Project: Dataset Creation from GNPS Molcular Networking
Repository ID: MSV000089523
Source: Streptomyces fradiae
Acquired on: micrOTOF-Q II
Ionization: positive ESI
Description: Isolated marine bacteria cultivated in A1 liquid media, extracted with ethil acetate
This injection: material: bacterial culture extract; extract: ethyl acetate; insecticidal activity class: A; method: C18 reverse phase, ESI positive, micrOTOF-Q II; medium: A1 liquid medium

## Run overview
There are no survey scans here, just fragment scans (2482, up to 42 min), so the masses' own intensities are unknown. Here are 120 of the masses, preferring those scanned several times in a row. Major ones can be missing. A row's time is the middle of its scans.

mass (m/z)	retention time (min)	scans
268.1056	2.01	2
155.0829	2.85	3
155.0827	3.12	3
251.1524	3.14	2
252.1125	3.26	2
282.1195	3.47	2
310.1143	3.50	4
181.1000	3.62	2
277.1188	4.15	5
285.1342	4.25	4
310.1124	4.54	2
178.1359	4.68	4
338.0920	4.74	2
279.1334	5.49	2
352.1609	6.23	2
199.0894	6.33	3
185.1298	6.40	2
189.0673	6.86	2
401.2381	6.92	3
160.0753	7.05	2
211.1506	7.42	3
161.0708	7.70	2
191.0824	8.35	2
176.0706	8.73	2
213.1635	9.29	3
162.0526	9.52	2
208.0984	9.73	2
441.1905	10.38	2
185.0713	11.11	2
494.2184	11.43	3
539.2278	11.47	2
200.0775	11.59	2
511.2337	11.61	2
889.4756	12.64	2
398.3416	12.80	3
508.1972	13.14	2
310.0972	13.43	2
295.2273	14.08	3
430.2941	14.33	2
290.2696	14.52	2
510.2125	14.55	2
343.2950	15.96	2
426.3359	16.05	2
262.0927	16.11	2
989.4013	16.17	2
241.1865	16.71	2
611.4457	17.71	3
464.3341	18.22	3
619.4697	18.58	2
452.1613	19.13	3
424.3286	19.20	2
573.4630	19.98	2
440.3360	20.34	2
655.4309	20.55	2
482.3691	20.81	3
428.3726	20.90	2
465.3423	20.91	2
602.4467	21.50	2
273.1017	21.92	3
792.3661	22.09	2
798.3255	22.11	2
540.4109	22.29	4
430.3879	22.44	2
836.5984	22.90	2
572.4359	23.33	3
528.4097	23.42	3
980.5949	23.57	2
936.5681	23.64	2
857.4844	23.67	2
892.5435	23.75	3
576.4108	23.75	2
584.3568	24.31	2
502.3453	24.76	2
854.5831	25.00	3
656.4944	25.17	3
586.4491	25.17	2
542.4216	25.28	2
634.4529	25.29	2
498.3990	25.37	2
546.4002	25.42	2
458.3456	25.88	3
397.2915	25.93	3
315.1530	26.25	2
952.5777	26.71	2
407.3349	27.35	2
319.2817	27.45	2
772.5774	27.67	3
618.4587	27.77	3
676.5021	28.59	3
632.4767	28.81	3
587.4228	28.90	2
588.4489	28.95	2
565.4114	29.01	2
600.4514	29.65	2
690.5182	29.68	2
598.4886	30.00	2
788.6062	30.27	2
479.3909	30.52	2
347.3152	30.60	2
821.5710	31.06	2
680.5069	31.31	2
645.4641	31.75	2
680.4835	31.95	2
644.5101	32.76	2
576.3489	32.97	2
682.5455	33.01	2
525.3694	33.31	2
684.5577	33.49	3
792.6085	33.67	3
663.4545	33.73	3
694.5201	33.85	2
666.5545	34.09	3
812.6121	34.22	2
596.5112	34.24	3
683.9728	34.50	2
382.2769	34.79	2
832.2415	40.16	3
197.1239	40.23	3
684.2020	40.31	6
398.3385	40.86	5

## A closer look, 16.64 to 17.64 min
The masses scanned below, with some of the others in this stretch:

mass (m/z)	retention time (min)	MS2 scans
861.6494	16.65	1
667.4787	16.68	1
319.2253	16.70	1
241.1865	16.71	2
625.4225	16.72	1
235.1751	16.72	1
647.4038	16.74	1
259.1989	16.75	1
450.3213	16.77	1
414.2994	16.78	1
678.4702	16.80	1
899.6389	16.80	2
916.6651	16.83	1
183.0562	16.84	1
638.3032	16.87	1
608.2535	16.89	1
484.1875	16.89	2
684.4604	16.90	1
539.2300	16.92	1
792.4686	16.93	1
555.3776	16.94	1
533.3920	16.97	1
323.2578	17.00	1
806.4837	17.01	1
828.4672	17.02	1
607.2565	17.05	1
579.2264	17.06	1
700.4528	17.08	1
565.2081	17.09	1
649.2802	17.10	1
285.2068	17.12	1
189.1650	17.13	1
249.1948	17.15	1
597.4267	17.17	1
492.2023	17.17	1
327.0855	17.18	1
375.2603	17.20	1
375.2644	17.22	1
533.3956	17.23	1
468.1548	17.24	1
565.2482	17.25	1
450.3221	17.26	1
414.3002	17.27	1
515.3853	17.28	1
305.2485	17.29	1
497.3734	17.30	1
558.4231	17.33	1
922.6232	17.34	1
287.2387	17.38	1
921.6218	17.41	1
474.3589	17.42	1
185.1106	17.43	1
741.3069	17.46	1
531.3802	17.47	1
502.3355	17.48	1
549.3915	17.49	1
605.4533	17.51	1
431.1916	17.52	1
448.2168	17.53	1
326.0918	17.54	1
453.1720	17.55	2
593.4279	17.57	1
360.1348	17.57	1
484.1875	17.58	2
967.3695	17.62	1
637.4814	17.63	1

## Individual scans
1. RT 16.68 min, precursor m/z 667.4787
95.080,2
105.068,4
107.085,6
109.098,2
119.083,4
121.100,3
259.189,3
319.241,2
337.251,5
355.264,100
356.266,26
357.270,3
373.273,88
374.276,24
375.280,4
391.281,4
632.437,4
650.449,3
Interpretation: Candidate ion formulas, none certain: C39H63N4O5+ 0.28. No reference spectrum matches.

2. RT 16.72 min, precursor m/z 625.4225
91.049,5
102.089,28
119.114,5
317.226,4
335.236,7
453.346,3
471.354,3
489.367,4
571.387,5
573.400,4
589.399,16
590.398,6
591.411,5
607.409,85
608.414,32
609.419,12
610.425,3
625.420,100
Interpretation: Mass differences fit H2O to 607.409, 2 H2O to 589.399. Formula: undetermined. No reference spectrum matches.

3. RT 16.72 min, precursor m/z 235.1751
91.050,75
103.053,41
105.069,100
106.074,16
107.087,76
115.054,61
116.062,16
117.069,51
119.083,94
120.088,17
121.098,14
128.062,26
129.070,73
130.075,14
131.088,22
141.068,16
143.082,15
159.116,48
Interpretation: Candidate ion formulas, none certain: C9H23N4O3+ 0.35. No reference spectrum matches.

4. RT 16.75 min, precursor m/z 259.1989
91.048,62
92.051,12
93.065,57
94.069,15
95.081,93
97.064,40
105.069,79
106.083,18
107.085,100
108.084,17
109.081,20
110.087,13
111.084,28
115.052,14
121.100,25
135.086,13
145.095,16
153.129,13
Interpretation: Fragments with one fitting formula: 145.095 C6H13N2O2+. Formula: undetermined. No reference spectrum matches.

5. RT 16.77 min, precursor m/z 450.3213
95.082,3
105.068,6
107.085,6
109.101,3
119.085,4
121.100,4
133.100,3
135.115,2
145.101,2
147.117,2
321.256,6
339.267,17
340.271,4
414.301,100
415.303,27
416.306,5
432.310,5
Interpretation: Neutral formula C26H43NO5 ([M+H]+); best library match glycodeoxycholic acid, SMILES C(=O)(CCC(C)C1CCC2C3CCC4CC(O)CCC4(C)C3CC(O)C12C)NCC(=O)O. The spectrum does not separate it from Glycohyodeoxycholic acid (CC(CCC(=O)NCC(=O)O)C1CCC2C3CC(O)C4CC(O)CCC4(C)C3CCC12C).
Annotated peaks: m/z 432.310 C26H42NO4+ | m/z 414.301 C26H40NO3+ | m/z 339.267 C24H35O+ | m/z 321.256 C24H33+

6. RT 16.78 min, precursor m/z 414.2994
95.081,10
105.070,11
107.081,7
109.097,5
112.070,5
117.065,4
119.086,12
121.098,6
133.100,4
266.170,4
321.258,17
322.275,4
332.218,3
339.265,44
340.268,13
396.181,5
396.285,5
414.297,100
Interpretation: Elutes with scan 5, and the two masses fit one molecule, C26H43NO5, as [M+H]+ there and [M+H-2H2O]+ here. So this ion is probably C26H40NO3+.
Annotated peaks: m/z 414.297 precursor | m/z 396.285 C26H38NO2+ | m/z 339.265 C24H35O+ | m/z 332.218 C20H30NO3+ | m/z 322.275 C20H36NO2+ | m/z 321.258 C24H33+ | m/z 133.100 C10H13+ | m/z 119.086 C9H11+ | m/z 105.070 C8H9+

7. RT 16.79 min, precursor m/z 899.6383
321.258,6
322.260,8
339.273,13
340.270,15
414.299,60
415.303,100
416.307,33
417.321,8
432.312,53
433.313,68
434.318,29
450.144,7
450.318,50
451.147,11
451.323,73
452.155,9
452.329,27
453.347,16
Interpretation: Appears at about the same time as scan 5, and the two masses fit one molecule, C26H43NO5, as [M+H]+ there and [2M+H]+ here. So this ion is probably C52H87N2O10+.
Annotated peaks: m/z 452.155 C21H26NO10+ | m/z 433.313 C23H45O7+ | m/z 415.303 C23H43O6+ | m/z 414.299 C26H40NO3+ | m/z 322.260 C16H36NO5+ | m/z 321.258 C24H33+

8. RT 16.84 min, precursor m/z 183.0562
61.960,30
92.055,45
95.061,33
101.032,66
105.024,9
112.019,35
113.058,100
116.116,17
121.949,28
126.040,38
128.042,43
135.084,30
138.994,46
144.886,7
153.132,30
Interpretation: Formula: undetermined. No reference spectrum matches.

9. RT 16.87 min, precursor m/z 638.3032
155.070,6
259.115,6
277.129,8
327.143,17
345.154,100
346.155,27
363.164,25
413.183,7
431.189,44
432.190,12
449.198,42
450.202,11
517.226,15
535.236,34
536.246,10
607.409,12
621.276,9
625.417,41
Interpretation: [M+NH4]+ of C28H44O15, probably CC(O)CC(=O)OC(C)CC(=O)OC(C)CC(=O)OC(C)CC(=O)OC(C)CC(=O)OC(C)CC(=O)OC(C)CC(=O)O. (p = 0.72).
Ranked candidates for C28H44O15 [M+NH4]+: CC(O)CC(=O)OC(C)CC(=O)OC(C)CC(=O)OC(C)CC(=O)OC(C)CC(=O)OC(C)CC(=O)OC(C)CC(=O)O: 0.72 | something else: 0.28
Annotated peaks: m/z 621.276 C28H45O15+ | m/z 535.236 C24H39O13+ | m/z 517.226 C24H37O12+ | m/z 449.198 C20H33O11+ | m/z 431.189 C20H31O10+ | m/z 413.183 C20H29O9+ | m/z 363.164 C16H27O9+ | m/z 345.154 C16H25O8+ | m/z 327.143 C16H23O7+ | m/z 277.129 C12H21O7+ | m/z 259.115 C12H19O6+ | m/z 155.070 C8H11O3+

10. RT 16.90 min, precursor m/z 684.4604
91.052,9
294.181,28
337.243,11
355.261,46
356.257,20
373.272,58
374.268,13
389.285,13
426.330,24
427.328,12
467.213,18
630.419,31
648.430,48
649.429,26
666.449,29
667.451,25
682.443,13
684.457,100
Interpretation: Mass differences fit H2O to 666.449, 2 H2O to 648.430. Formula: undetermined. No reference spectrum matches.

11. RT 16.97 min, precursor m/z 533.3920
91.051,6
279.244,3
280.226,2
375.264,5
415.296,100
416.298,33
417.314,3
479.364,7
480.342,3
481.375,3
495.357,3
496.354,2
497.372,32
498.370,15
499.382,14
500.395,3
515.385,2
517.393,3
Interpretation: Mass differences fit 2 H2O to 497.372. Candidate ion formulas, none certain: C31H53N2O5+ 0.67. Top candidate: [M+H]+ of C31H52N2O5. Under C31H53N2O5+: peaks explained: 497.372 C31H49N2O3+, 479.364 C31H47N2O2+, 375.264 C22H35N2O3+, 91.051 C2H7N2O2+. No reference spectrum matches.

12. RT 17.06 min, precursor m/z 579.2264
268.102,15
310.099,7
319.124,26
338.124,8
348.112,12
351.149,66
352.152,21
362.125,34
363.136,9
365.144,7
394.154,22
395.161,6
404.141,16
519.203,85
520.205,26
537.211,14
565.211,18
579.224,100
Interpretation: Mass differences fit C2H2O to 537.211, C2H4O2 to 519.203. Formula: undetermined. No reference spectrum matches.

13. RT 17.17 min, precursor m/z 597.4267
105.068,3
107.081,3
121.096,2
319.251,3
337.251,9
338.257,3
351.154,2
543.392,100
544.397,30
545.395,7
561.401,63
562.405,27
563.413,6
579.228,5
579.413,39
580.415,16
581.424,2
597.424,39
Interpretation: Likely formula C36H56N2O5 ([M+H]+, ion C36H57N2O5+). (p = 0.89).
Annotated peaks: m/z 597.424 precursor | m/z 579.413 C36H55N2O4+ | m/z 561.401 C36H53N2O3+ | m/z 543.392 C36H51N2O2+ | m/z 337.251 C24H33O+

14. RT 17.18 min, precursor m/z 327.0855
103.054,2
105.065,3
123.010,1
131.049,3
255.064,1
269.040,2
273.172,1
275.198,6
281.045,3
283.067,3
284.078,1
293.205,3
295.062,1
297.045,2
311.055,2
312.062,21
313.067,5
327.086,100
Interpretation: Best ion formula, uncertain: C18H15O6+. (p = 0.57).
Annotated peaks: m/z 327.086 precursor | m/z 311.055 C17H11O6+ | m/z 295.062 C17H11O5+ | m/z 281.045 C16H9O5+ | m/z 269.040 C15H9O5+ | m/z 255.064 C15H11O4+ | m/z 131.049 C9H7O+ | m/z 103.054 C8H7+

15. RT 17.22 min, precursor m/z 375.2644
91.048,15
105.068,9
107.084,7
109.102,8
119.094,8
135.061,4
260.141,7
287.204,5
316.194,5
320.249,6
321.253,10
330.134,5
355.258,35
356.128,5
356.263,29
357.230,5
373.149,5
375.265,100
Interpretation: Mass differences fit HF to 355.258. Fragments with one fitting formula: 109.102 C8H13+. Formula: undetermined. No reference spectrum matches.

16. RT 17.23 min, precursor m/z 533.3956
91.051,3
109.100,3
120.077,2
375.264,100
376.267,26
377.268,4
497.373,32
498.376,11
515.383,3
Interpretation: Mass differences fit 2 H2O to 497.373. Candidate ion formulas, none certain: C31H53N2O5+ 0.55. Top candidate: [M+H]+ of C31H52N2O5. Under C31H53N2O5+: assigned product ions: 497.373 C31H49N2O3+, 375.264 C22H35N2O3+. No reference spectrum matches.

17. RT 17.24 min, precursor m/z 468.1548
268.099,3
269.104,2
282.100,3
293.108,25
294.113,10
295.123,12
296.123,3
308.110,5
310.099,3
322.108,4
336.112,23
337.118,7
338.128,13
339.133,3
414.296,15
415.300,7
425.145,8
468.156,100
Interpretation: Best ion formula, uncertain: C27H22N3O5+. (p = 0.68).
Ranked candidates for C27H21N3O5 [M+H]+: COC(=O)C1(O)CC2OC1(C)n1c3ccccc3c3c4c(c5c6ccccc6n2c5c31)C(O)=NC4: 0.47 | something else: 0.53
Annotated peaks: m/z 468.156 precursor | m/z 425.145 C26H21N2O4+ | m/z 338.128 C22H16N3O+ | m/z 336.112 C22H14N3O+ | m/z 322.108 C19H16NO4+ | m/z 310.099 C20H12N3O+ | m/z 295.123 C21H15N2+ | m/z 282.100 C19H12N3+ | m/z 269.104 C19H13N2+

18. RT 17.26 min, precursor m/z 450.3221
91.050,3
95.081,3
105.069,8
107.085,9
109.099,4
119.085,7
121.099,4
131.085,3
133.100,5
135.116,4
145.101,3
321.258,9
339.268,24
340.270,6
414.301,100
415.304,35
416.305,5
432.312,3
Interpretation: Tentative: glycodeoxycholic acid (C26H43NO5, [M+H]+), CC(CCC(=O)NCC(=O)O)C1CCC2C3CCC4CC(O)CCC4(C)C3CC(O)C12C, or a close isomer. The spectrum does not separate it from Glycohyodeoxycholic acid (CC(CCC(=O)NCC(=O)O)C1CCC2C3CC(O)C4CC(O)CCC4(C)C3CCC12C).
Annotated peaks: m/z 432.312 C26H42NO4+ | m/z 414.301 C26H40NO3+ | m/z 339.268 C24H35O+ | m/z 321.258 C24H33+

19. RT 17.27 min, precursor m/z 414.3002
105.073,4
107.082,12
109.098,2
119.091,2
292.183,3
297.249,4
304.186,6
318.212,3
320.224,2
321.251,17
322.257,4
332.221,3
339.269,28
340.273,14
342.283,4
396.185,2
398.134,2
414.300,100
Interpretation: Elutes with scan 18, and the two masses fit one molecule, C26H43NO5, as [M+H]+ there and [M+H-2H2O]+ here. That would make the ion C26H40NO3+.
Annotated peaks: m/z 414.300 precursor | m/z 339.269 C24H35O+ | m/z 332.221 C20H30NO3+ | m/z 320.224 C19H30NO3+ | m/z 304.186 C18H26NO3+

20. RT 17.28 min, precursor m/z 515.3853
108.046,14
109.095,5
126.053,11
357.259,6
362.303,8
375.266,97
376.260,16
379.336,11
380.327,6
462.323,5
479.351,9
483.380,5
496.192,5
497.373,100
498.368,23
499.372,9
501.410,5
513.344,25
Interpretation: Mass differences fit H2O to 497.373. Candidate ion formulas, none certain: C28H55N2O4S+ 0.10. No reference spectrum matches.

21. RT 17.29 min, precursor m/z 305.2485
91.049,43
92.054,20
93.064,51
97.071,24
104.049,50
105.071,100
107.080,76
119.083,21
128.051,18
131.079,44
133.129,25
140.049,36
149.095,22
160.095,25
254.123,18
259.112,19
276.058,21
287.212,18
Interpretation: Best ion formula, uncertain: C20H33O2+. A better scan would help confirm this. Much of the strong signal is not assigned to this ion.

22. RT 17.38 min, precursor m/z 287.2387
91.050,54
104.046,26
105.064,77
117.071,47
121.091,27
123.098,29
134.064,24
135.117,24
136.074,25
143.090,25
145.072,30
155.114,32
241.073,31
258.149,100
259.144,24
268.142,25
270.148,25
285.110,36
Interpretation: Fragments with one fitting formula: 135.117 C10H15+, 105.064 C3H9N2O2+. Formula: undetermined. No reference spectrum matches.

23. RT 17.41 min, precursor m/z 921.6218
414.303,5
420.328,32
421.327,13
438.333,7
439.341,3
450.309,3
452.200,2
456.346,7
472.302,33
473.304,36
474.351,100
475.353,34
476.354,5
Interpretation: Best ion formula, uncertain: C52H86N2NaO10+. A better scan would help confirm this. (p = 0.67).
Ranked candidates for C26H43NO5 [2M+Na]+: Glycoursodeoxycholic acid, CC(CCC(=O)NCC(=O)O)C1CCC2C3C(O)CC4CC(O)CCC4(C)C3CCC12C: 0.15 | glycodeoxycholic acid, CC(CCC(=O)NCC(=O)O)C1CCC2C3CCC4CC(O)CCC4(C)C3CC(O)C12C: 0.04 | something else: 0.81

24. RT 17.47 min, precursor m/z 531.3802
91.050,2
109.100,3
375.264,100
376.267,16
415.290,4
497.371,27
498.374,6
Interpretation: Candidate ion formulas, none certain: C31H51N2O5+ 0.25. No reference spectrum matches.

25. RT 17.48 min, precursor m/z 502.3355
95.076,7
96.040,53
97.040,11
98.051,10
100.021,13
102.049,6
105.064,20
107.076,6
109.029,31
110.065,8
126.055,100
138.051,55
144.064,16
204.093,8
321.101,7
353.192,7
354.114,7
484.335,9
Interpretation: Fragments with one fitting formula: 105.064 C3H9N2O2+, 97.040 C4H5N2O+. Formula: undetermined. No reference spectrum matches.

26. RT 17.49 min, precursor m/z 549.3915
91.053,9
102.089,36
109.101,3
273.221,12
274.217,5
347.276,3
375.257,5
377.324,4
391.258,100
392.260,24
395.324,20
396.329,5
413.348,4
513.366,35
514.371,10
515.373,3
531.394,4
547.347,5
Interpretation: Mass differences fit 2 H2O to 513.366. Candidate ion formulas, none certain: C31H53N2O6+ 0.17. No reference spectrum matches.

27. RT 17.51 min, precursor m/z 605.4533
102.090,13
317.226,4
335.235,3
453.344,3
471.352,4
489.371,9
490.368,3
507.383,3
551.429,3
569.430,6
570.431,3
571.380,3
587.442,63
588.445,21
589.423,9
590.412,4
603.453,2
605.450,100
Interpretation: Mass differences fit H2O to 587.442. Candidate ion formulas, none certain: C35H61N2O6+ 0.53. Top candidate: [M+H]+ of C35H60N2O6. Under C35H61N2O6+: peaks explained: 589.423 C34H57N2O6+, 587.442 C35H59N2O5+, 569.430 C35H57N2O4+, 551.429 C33H59O6+, 507.383 C34H51O3+, 490.368 C33H48NO2+, 471.352 C29H47N2O3+, 335.235 C19H31N2O3+, 317.226 C24H29+, 102.090 C5H12NO+. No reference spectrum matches.

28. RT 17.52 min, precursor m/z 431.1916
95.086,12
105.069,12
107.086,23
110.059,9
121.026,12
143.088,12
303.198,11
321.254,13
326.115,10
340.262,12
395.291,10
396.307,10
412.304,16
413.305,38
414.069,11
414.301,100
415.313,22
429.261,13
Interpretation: Mass differences fit C12H20O10 to 107.086. Fragments with one fitting formula: 107.086 C8H11+, 95.086 C7H11+. Formula: undetermined. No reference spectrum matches.

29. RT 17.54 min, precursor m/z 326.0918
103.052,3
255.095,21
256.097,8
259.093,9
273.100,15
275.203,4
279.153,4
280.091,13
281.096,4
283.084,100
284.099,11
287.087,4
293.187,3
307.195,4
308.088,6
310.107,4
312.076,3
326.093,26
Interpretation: Best ion formula, uncertain: C20H12N3O2+. (p = 0.61).
Ranked candidates for C20H11N3O2 [M+H]+: arcyriaflavin a, O=C1N=C(O)c2c1c1c3ccccc3[nH]c1c1[nH]c3ccccc3c21: 0.22 | something else: 0.78
Annotated peaks: m/z 326.093 precursor | m/z 283.084 C19H11N2O+

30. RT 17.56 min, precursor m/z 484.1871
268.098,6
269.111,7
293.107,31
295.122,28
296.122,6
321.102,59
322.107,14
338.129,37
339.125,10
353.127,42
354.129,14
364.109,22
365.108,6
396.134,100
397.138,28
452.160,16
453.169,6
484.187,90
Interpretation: Mass differences fit CH4O to 452.160, C6H10O4 to 338.129. Formula: undetermined. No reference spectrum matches.

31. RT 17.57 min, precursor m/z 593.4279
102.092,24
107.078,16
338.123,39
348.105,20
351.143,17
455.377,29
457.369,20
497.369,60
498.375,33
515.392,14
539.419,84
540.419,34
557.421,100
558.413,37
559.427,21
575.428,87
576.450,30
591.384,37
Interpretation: Best ion formula, uncertain: C37H57N2O4+. This ion alone may not settle the call.

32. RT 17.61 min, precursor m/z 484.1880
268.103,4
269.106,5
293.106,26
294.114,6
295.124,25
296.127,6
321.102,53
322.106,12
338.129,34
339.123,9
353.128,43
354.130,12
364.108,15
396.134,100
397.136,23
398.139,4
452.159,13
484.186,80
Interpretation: Mass differences fit CH4O to 452.159, C6H10O4 to 338.129. Formula: undetermined. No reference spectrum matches.

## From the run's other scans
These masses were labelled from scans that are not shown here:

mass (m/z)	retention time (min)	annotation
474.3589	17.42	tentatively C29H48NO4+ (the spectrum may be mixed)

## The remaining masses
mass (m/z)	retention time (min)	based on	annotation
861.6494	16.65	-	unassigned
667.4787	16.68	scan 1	unassigned
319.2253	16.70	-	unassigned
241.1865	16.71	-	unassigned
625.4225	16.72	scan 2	unassigned
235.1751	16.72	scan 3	unassigned
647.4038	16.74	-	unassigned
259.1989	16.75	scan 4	unassigned
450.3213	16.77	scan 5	putatively glycodeoxycholic acid or an isomer, C26H43NO5 [M+H]+
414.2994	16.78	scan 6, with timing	probably [M+H-2H2O]+ of the molecule that gives 450.3213 (putatively glycodeoxycholic acid or an isomer)
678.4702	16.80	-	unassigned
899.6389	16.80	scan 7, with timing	probably [2M+H]+ of the molecule that gives 450.3213 (putatively glycodeoxycholic acid or an isomer)
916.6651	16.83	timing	probably [2M+NH4]+ of the molecule that gives 450.3213 (putatively glycodeoxycholic acid or an isomer)
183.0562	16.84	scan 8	unassigned
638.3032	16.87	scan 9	likely CC(O)CC(=O)OC(C)CC(=O)OC(C)CC(=O)OC(C)CC(=O)OC(C)CC(=O)OC(C)CC(=O)OC(C)CC(=O)O, C28H44O15 [M+NH4]+, usually a lab contaminant
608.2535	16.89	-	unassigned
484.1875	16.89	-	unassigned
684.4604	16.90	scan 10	unassigned
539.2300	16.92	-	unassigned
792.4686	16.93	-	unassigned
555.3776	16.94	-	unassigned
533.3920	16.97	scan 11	unassigned
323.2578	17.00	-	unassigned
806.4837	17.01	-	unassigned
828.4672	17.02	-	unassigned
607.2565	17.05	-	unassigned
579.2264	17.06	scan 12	unassigned
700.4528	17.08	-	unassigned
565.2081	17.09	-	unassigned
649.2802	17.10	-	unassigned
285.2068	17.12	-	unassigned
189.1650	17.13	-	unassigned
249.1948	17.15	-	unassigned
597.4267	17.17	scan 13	probably C36H56N2O5 [M+H]+
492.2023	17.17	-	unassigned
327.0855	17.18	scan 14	tentatively C18H15O6+
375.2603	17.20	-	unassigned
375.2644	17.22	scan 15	unassigned
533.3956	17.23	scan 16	unassigned
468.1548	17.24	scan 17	tentatively C27H22N3O5+
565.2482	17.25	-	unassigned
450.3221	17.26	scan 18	tentatively glycodeoxycholic acid or an isomer, C26H43NO5 [M+H]+
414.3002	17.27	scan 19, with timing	probably [M+H-2H2O]+ of the molecule that gives 450.3221 (tentatively glycodeoxycholic acid or an isomer)
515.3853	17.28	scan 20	unassigned
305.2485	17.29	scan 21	tentatively C20H33O2+ (the spectrum may be mixed)
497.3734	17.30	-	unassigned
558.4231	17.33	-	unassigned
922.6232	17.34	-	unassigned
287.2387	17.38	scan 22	unassigned
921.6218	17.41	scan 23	tentatively C52H86N2NaO10+
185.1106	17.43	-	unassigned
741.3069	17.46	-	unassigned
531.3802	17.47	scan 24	unassigned
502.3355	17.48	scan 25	unassigned
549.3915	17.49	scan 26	unassigned
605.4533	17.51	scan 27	unassigned
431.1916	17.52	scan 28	unassigned
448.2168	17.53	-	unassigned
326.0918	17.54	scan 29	tentatively C20H12N3O2+
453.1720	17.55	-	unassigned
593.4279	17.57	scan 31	tentatively C37H57N2O4+
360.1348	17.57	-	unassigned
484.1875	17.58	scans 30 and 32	unassigned
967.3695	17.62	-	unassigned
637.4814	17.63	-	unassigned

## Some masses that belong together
- At 16.77 min, 4 masses probably come from one molecule, putatively glycodeoxycholic acid or an isomer (C26H43NO5): 450.3213 [M+H]+, 414.2994 [M+H-2H2O]+, 899.6389 [2M+H]+ and 916.6651 [2M+NH4]+.
- At 17.26 min, 2 masses probably come from one molecule, tentatively glycodeoxycholic acid or an isomer (C26H43NO5): 450.3221 [M+H]+ and 414.3002 [M+H-2H2O]+.